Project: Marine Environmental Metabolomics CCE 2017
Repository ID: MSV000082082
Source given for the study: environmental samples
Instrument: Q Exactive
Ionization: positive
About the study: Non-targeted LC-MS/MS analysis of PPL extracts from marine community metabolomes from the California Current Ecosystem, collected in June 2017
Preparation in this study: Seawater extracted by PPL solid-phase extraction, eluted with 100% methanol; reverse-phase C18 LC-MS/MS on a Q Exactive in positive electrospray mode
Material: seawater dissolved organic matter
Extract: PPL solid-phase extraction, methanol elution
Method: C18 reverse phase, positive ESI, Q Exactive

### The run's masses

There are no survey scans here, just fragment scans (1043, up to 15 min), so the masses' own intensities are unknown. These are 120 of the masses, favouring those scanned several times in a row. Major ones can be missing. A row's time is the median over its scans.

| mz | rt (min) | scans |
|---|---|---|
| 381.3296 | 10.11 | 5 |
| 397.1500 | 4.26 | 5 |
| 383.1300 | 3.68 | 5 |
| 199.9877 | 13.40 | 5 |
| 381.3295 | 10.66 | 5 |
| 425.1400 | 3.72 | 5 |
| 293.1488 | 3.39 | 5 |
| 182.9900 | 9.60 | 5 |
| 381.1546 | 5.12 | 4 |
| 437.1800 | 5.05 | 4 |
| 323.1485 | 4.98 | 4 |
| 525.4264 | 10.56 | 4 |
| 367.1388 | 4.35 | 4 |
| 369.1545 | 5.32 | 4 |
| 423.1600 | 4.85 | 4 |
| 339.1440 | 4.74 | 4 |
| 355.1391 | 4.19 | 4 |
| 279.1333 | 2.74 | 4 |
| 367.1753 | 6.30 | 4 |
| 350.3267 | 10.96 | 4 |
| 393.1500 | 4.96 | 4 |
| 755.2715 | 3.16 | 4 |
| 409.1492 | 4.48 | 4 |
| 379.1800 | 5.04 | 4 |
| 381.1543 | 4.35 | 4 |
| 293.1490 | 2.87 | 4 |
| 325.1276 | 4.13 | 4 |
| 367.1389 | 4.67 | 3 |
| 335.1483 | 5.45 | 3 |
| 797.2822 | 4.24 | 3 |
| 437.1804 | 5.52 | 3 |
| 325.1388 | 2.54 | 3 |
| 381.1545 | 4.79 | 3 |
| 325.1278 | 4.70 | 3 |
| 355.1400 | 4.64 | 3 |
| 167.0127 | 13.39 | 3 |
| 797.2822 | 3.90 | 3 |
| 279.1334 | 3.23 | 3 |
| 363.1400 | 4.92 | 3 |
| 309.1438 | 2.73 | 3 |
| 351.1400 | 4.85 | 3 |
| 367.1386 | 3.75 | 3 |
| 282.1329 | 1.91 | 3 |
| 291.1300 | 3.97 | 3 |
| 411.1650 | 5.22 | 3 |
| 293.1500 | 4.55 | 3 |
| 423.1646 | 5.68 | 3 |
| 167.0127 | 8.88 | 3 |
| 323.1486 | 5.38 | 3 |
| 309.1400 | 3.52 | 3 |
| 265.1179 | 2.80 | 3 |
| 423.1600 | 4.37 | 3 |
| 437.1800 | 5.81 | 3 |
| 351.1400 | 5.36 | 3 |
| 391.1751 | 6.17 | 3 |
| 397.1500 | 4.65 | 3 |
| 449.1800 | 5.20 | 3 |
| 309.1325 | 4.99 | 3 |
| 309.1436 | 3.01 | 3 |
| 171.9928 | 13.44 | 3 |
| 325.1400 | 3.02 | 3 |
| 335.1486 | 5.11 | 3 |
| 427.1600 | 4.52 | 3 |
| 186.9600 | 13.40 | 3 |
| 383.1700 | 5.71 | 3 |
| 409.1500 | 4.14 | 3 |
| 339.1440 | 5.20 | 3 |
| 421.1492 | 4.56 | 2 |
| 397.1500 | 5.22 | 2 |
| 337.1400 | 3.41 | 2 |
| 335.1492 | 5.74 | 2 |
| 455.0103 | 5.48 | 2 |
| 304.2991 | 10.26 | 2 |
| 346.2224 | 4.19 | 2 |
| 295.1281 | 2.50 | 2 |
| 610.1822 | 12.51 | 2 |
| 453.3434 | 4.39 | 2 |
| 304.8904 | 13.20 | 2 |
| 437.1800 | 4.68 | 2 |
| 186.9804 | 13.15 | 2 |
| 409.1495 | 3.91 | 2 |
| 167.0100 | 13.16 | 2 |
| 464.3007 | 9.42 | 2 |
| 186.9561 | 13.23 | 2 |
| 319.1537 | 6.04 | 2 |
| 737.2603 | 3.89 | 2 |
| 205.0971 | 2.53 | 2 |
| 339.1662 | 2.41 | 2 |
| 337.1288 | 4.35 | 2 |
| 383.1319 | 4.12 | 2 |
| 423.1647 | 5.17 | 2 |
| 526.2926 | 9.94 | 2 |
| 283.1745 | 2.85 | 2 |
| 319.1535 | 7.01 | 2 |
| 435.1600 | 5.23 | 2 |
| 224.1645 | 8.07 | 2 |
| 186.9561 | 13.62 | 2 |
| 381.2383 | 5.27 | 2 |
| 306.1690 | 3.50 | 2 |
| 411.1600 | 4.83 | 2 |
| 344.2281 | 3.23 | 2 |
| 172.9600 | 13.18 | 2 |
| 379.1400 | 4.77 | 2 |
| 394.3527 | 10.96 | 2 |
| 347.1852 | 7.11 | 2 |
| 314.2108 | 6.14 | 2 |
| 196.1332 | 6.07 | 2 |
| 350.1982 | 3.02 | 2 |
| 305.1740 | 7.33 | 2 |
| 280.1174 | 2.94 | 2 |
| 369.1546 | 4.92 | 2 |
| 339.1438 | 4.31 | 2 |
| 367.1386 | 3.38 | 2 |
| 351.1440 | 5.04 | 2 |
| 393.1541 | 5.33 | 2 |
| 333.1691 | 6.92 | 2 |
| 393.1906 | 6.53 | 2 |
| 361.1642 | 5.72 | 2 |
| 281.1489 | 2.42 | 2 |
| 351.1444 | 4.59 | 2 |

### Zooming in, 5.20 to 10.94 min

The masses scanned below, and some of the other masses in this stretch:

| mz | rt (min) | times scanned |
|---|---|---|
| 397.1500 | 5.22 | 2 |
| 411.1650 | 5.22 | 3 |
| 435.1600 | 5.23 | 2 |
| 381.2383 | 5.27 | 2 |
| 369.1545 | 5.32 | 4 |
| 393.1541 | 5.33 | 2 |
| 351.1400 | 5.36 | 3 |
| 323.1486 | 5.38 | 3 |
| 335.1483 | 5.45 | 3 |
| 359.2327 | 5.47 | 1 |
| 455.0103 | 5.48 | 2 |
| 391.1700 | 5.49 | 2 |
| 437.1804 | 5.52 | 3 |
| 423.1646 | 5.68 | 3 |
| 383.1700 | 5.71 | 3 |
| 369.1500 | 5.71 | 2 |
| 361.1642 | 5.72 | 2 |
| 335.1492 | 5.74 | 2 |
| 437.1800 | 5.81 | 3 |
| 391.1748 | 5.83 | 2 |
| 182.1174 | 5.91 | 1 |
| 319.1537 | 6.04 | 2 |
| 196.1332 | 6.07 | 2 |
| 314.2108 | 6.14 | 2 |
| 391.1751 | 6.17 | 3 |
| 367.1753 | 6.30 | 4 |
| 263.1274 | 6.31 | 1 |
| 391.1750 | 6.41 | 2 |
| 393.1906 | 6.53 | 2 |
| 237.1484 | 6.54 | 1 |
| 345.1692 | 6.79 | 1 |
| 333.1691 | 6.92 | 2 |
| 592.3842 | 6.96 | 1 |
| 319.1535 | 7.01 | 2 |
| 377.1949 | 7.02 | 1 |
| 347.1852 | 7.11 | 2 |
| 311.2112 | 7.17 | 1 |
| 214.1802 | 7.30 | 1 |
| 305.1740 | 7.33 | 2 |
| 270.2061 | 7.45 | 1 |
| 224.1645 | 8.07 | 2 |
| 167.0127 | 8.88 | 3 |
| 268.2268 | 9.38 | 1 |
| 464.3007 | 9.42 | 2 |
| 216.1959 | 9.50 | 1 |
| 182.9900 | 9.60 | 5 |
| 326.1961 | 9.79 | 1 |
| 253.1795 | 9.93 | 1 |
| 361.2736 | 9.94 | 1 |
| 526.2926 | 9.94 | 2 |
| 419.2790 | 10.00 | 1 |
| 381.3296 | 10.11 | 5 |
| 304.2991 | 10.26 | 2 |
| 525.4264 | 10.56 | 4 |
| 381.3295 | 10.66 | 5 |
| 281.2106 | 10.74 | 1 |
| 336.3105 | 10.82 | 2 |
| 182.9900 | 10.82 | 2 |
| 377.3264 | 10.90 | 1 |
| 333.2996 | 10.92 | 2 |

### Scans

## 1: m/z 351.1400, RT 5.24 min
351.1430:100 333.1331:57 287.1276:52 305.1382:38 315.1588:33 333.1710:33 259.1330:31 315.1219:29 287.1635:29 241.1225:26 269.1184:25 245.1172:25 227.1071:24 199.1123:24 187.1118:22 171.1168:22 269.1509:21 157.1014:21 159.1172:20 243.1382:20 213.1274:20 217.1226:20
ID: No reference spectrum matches. No confident formula. By mass alone: 171.1168 C13H15+, 159.1172 C12H15+, 157.1014 C12H13+.

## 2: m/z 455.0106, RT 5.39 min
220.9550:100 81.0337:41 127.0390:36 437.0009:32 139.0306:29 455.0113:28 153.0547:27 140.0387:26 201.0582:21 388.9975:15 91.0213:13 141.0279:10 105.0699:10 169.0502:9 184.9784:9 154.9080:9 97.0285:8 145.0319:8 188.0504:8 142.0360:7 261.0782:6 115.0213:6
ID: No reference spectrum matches. No confident formula. Precursor loses H2O to 437.0009. By mass alone: 153.0547 C8H9O3+, 127.0390 C6H7O3+, 105.0699 C8H9+, 97.0285 C5H5O2+, 81.0337 C5H5O+.

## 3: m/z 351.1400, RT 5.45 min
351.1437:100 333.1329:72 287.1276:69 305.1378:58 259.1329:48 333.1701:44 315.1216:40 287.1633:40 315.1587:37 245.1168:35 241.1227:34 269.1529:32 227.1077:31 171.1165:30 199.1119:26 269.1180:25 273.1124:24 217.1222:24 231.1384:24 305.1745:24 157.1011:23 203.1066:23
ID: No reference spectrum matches. No confident formula. By mass alone: 171.1165 C13H15+, 157.1011 C12H13+.

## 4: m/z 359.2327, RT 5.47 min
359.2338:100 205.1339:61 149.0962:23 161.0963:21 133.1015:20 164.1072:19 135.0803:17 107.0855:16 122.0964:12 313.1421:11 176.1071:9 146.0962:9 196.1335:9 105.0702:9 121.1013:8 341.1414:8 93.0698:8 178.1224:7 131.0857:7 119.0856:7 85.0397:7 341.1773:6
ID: Likely formula C21H30N2O3 ([M+H]+, ion C21H31N2O3+).
Fragment ions:
85.0397 = C3H5N2O+
93.0698 = C7H9+
105.0702 = C8H9+
107.0855 = C8H11+
119.0856 = C9H11+
121.1013 = C9H13+
122.0964 = C8H12N+
131.0857 = C10H11+
133.1015 = C10H13+
135.0803 = C9H11O+
146.0962 = C10H12N+
149.0962 = C10H13O+
161.0963 = C11H13O+
164.1072 = C10H14NO+
176.1071 = C11H14NO+
178.1224 = C11H16NO+
196.1335 = C11H18NO2+
205.1339 = C12H17N2O+
359.2338 = C21H31N2O3+ (precursor)

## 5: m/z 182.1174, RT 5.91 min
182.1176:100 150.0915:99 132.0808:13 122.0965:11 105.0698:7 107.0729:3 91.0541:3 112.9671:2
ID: Likely formula C10H15NO2 ([M+H]+, ion C10H16NO2+). Class: Pyridines and derivatives.
Fragment ions:
105.0698 = C8H9+
122.0965 = C8H12N+
132.0808 = C9H10N+
150.0915 = C9H12NO+
182.1176 = C10H16NO2+ (precursor)

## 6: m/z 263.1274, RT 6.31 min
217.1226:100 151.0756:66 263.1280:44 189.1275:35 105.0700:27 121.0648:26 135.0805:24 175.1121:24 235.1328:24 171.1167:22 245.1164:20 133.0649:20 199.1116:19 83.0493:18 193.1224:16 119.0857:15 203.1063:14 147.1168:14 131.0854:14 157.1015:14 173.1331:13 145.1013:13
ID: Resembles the [M+H]+ spectrum of a known compound (CC(C(=O)O)=C1CCC2(C)CCC(=O)C(C)C2C1=O, m/z 265.1434); the precursor differs by -H2. That gives C15H18O4 ([M+H]+). The scaffold is a hypothesis.
Fragment ions:
83.0493 = C5H7O+
105.0700 = C8H9+
119.0857 = C9H11+
121.0648 = C8H9O+
131.0854 = C10H11+
133.0649 = C9H9O+
135.0805 = C9H11O+
145.1013 = C11H13+
147.1168 = C11H15+
151.0756 = C9H11O2+
157.1015 = C12H13+
171.1167 = C13H15+
173.1331 = C13H17+
175.1121 = C12H15O+
189.1275 = C13H17O+
199.1116 = C14H15O+
203.1063 = C13H15O2+
217.1226 = C14H17O2+
235.1328 = C14H19O3+
245.1164 = C15H17O3+
263.1280 = C15H19O4+ (precursor)

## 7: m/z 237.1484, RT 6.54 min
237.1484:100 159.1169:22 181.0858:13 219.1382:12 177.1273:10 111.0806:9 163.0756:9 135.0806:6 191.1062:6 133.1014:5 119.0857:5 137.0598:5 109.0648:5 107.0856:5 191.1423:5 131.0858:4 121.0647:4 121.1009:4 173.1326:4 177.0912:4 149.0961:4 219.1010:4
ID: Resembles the [M+H]+ spectrum of Eremofortin B (C=C(C)C1CC2(C)C(=CC1=O)C1OC1C(O)C2C, m/z 249.1485); the precursor differs by -C. Likely C14H20O3, observed as [M+H]+. The scaffold is a hypothesis.
Fragment ions:
107.0856 = C8H11+
109.0648 = C7H9O+
111.0806 = C7H11O+
119.0857 = C9H11+
121.0647 = C8H9O+
121.1009 = C9H13+
131.0858 = C10H11+
133.1014 = C10H13+
135.0806 = C9H11O+
137.0598 = C8H9O2+
149.0961 = C10H13O+
159.1169 = C12H15+
163.0756 = C10H11O2+
173.1326 = C13H17+
177.0912 = C11H13O2+
177.1273 = C12H17O+
181.0858 = C10H13O3+
191.1062 = C12H15O2+
191.1423 = C13H19O+
219.1382 = C14H19O2+
237.1484 = C14H21O3+ (precursor)

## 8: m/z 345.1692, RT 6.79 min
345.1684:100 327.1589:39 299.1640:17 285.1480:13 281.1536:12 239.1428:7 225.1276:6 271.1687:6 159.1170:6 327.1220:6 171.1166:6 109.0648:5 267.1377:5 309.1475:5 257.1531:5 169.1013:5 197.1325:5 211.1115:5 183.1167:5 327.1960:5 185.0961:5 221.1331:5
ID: Composition C20H25O5+; not identified further.
Fragment ions:
109.0648 = C7H9O+
159.1170 = C12H15+
169.1013 = C13H13+
171.1166 = C13H15+
183.1167 = C14H15+
185.0961 = C13H13O+
197.1325 = C15H17+
211.1115 = C15H15O+
221.1331 = C17H17+
225.1276 = C16H17O+
239.1428 = C17H19O+
257.1531 = C17H21O2+
267.1377 = C18H19O2+
271.1687 = C18H23O2+
281.1536 = C19H21O2+
285.1480 = C18H21O3+
299.1640 = C19H23O3+
309.1475 = C20H21O3+
327.1589 = C20H23O4+
345.1684 = C20H25O5+ (precursor)

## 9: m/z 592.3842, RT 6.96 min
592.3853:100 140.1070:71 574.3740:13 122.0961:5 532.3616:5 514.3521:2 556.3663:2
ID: Composition C33H54NO8+; not identified further.
Fragment ions:
122.0961 = C8H12N+
140.1070 = C8H14NO+
532.3616 = C31H50NO6+
574.3740 = C33H52NO7+
592.3853 = C33H54NO8+ (precursor)

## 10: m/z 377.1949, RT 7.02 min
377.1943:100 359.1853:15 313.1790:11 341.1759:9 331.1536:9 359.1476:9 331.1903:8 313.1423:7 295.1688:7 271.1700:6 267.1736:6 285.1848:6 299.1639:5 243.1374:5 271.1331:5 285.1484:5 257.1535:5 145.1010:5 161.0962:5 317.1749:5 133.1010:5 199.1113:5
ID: Likely formula C21H28O6 ([M+H]+, ion C21H29O6+).
Fragment ions:
133.1010 = C10H13+
145.1010 = C11H13+
161.0962 = C11H13O+
199.1113 = C14H15O+
243.1374 = C16H19O2+
257.1535 = C17H21O2+
267.1736 = C19H23O+
271.1331 = C17H19O3+
271.1700 = C18H23O2+
285.1484 = C18H21O3+
285.1848 = C19H25O2+
295.1688 = C20H23O2+
299.1639 = C19H23O3+
313.1790 = C20H25O3+
317.1749 = C19H25O4+
331.1536 = C19H23O5+
331.1903 = C20H27O4+
341.1759 = C21H25O4+
359.1853 = C21H27O5+
377.1943 = C21H29O6+ (precursor)

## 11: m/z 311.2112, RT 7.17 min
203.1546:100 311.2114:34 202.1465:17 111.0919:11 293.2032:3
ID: Tentative composition C20H27N2O+.
Fragment ions:
111.0919 = C6H11N2+
202.1465 = C13H18N2+•
203.1546 = C13H19N2+
311.2114 = C20H27N2O+ (precursor)

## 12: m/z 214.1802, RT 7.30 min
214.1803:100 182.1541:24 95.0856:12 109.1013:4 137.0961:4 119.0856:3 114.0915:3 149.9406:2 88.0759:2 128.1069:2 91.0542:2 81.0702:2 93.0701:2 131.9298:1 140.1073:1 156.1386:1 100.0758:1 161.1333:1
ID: Composition C12H24NO2+; not identified further.
Fragment ions:
81.0702 = C6H9+
88.0759 = C4H10NO+
91.0542 = C7H7+
93.0701 = C7H9+
95.0856 = C7H11+
109.1013 = C8H13+
114.0915 = C6H12NO+
119.0856 = C9H11+
128.1069 = C7H14NO+
137.0961 = C9H13O+
140.1073 = C8H14NO+
182.1541 = C11H20NO+
214.1803 = C12H24NO2+ (precursor)

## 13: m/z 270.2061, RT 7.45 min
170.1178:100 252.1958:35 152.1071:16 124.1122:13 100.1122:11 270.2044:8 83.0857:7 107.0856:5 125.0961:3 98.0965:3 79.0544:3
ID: Likely formula C15H27NO3 ([M+H]+, ion C15H28NO3+).
Fragment ions:
83.0857 = C6H11+
100.1122 = C6H14N+
107.0856 = C8H11+
124.1122 = C8H14N+
152.1071 = C9H14NO+
170.1178 = C9H16NO2+
252.1958 = C15H26NO2+
270.2044 = C15H28NO3+ (precursor)

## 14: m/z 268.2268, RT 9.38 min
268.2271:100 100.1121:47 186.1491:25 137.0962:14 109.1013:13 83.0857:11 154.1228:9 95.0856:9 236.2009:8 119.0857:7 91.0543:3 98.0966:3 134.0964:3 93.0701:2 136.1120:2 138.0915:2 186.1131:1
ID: Composition C16H30NO2+; not identified further.
Fragment ions:
83.0857 = C6H11+
91.0543 = C7H7+
93.0701 = C7H9+
95.0856 = C7H11+
98.0966 = C6H12N+
100.1121 = C6H14N+
109.1013 = C8H13+
119.0857 = C9H11+
134.0964 = C9H12N+
136.1120 = C9H14N+
137.0962 = C9H13O+
154.1228 = C9H16NO+
186.1491 = C10H20NO2+
236.2009 = C15H26NO+
268.2271 = C16H30NO2+ (precursor)

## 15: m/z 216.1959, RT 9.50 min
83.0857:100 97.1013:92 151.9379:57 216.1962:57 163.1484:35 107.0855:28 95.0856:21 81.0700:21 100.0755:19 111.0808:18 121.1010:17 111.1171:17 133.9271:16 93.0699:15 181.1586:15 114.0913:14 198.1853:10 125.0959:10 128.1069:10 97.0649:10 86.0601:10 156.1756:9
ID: Composition C12H26NO2+; not identified further.
Fragment ions:
81.0700 = C6H9+
83.0857 = C6H11+
93.0699 = C7H9+
95.0856 = C7H11+
97.0649 = C6H9O+
97.1013 = C7H13+
107.0855 = C8H11+
111.0808 = C7H11O+
111.1171 = C8H15+
121.1010 = C9H13+
156.1756 = C10H22N+
163.1484 = C12H19+
181.1586 = C12H21O+
198.1853 = C12H24NO+
216.1962 = C12H26NO2+ (precursor)

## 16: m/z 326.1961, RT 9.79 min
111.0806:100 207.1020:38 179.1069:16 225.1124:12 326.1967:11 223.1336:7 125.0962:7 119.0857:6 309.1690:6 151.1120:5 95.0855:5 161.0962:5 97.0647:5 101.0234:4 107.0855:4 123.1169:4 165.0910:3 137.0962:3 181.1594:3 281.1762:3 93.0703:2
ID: Tentative composition C17H28NO5+.
Fragment ions:
95.0855 = C7H11+
97.0647 = C6H9O+
101.0234 = C4H5O3+
111.0806 = C7H11O+
119.0857 = C9H11+
125.0962 = C8H13O+
151.1120 = C10H15O+
161.0962 = C11H13O+
179.1069 = C11H15O2+
207.1020 = C12H15O3+
223.1336 = C13H19O3+
225.1124 = C12H17O4+
309.1690 = C17H25O5+
326.1967 = C17H28NO5+ (precursor)

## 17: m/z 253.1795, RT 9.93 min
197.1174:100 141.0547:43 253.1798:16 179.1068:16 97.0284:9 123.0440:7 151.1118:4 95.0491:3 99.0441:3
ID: Likely formula C15H24O3 ([M+H]+, ion C15H25O3+).
Possible structures for C15H24O3 [M+H]+ (probability):
0.09 5,7-ditert-butyl-8-oxabicyclo[3.2.1]octane-3,6-dione, CC(C)(C)C1C(=O)C2(C(C)(C)C)CC(=O)CC1O2
0.04 CC(C)(C)CC(=O)C=CC=CC(=O)OC(C)(C)C (in silico)
0.87 not listed
Fragment ions:
97.0284 = C5H5O2+
123.0440 = C7H7O2+
141.0547 = C7H9O3+
179.1068 = C11H15O2+
197.1174 = C11H17O3+
253.1798 = C15H25O3+ (precursor)

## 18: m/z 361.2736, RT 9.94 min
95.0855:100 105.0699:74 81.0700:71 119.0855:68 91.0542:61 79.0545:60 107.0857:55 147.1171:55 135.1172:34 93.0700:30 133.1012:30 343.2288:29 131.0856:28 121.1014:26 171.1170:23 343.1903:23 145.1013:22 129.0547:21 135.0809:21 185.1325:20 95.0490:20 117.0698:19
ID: Composition C23H37O3+; not identified further.
Fragment ions:
79.0545 = C6H7+
81.0700 = C6H9+
91.0542 = C7H7+
93.0700 = C7H9+
95.0490 = C6H7O+
95.0855 = C7H11+
105.0699 = C8H9+
107.0857 = C8H11+
117.0698 = C9H9+
119.0855 = C9H11+
121.1014 = C9H13+
129.0547 = C6H9O3+
131.0856 = C10H11+
133.1012 = C10H13+
135.0809 = C9H11O+
135.1172 = C10H15+
145.1013 = C11H13+
147.1171 = C11H15+
171.1170 = C13H15+
185.1325 = C14H17+

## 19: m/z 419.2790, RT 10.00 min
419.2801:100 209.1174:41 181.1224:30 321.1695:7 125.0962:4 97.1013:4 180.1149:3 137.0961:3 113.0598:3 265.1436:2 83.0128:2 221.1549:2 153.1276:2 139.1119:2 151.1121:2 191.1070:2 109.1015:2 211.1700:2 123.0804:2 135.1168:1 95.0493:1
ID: Composition C25H39O5+; not identified further.
Fragment ions:
83.0128 = C4H3O2+
97.1013 = C7H13+
109.1015 = C8H13+
113.0598 = C6H9O2+
125.0962 = C8H13O+
137.0961 = C9H13O+
139.1119 = C9H15O+
151.1121 = C10H15O+
153.1276 = C10H17O+
181.1224 = C11H17O2+
191.1070 = C12H15O2+
209.1174 = C12H17O3+
265.1436 = C15H21O4+
321.1695 = C18H25O5+
419.2801 = C25H39O5+ (precursor)

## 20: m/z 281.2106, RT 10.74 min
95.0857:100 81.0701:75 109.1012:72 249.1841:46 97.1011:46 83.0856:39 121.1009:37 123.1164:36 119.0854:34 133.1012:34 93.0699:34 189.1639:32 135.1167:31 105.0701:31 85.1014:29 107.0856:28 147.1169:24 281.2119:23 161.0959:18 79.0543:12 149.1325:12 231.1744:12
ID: Composition C17H29O3+; not identified further.
Fragment ions:
79.0543 = C6H7+
81.0701 = C6H9+
83.0856 = C6H11+
85.1014 = C6H13+
93.0699 = C7H9+
95.0857 = C7H11+
97.1011 = C7H13+
105.0701 = C8H9+
107.0856 = C8H11+
109.1012 = C8H13+
119.0854 = C9H11+
121.1009 = C9H13+
123.1164 = C9H15+
133.1012 = C10H13+
135.1167 = C10H15+
147.1169 = C11H15+
149.1325 = C11H17+
189.1639 = C14H21+
231.1744 = C16H23O+
249.1841 = C16H25O2+
281.2119 = C17H29O3+ (precursor)

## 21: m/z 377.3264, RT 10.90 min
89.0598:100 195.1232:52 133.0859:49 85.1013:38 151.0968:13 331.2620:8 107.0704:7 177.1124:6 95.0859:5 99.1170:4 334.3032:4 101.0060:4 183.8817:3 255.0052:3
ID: Composition C21H45O5+; not identified further.
Fragment ions:
85.1013 = C6H13+
95.0859 = C7H11+
99.1170 = C7H15+
107.0704 = C4H11O3+
151.0968 = C6H15O4+
195.1232 = C8H19O5+

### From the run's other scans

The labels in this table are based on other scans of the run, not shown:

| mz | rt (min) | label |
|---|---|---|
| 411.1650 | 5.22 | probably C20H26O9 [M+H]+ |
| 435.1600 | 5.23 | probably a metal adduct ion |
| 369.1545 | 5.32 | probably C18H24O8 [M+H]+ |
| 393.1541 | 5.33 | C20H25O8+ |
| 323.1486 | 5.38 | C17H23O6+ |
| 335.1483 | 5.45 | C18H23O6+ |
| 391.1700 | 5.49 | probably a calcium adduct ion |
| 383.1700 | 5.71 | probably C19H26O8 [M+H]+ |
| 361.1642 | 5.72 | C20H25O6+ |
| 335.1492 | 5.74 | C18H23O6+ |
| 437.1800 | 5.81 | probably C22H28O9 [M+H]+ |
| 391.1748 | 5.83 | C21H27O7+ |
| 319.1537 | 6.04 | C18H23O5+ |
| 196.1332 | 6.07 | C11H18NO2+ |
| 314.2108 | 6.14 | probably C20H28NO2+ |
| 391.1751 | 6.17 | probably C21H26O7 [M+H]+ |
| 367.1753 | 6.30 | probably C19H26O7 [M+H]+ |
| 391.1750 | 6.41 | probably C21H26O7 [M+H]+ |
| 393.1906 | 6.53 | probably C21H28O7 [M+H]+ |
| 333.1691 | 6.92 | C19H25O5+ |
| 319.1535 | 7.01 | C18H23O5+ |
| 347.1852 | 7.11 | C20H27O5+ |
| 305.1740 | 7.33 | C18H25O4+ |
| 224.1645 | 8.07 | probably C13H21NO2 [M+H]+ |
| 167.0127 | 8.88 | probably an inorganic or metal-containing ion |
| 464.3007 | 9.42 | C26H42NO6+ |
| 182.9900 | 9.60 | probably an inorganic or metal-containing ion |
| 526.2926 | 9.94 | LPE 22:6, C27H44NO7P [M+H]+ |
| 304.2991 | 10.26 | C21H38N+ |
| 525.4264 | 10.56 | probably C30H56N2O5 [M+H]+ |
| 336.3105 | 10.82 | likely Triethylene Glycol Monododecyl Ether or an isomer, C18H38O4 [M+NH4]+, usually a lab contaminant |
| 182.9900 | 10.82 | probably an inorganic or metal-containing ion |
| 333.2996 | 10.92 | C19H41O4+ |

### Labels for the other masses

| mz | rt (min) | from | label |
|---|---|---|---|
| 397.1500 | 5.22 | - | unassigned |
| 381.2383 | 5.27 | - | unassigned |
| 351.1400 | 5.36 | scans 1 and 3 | unassigned |
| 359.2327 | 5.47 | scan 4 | probably C21H30N2O3 [M+H]+ |
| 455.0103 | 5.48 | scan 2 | unassigned |
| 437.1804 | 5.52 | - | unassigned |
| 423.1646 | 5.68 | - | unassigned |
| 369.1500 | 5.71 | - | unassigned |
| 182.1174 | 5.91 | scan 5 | probably C10H15NO2 [M+H]+ |
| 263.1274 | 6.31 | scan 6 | probably C15H18O4 [M+H]+ |
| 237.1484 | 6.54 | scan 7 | probably C14H20O3 [M+H]+ |
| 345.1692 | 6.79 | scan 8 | C20H25O5+ |
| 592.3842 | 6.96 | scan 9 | C33H54NO8+ |
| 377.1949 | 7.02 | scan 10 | probably C21H28O6 [M+H]+ |
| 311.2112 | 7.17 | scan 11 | tentatively C20H27N2O+ |
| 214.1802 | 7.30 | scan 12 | C12H24NO2+ |
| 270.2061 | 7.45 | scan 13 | probably C15H27NO3 [M+H]+ |
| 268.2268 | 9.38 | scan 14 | C16H30NO2+ |
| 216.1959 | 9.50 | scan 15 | C12H26NO2+ |
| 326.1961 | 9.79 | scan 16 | tentatively C17H28NO5+ |
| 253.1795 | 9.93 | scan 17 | probably C15H24O3 [M+H]+ |
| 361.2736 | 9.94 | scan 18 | C23H37O3+ |
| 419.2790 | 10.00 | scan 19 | C25H39O5+ |
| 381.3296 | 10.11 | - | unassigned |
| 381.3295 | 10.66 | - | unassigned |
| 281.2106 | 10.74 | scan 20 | C17H29O3+ |
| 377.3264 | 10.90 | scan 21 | C21H45O5+ |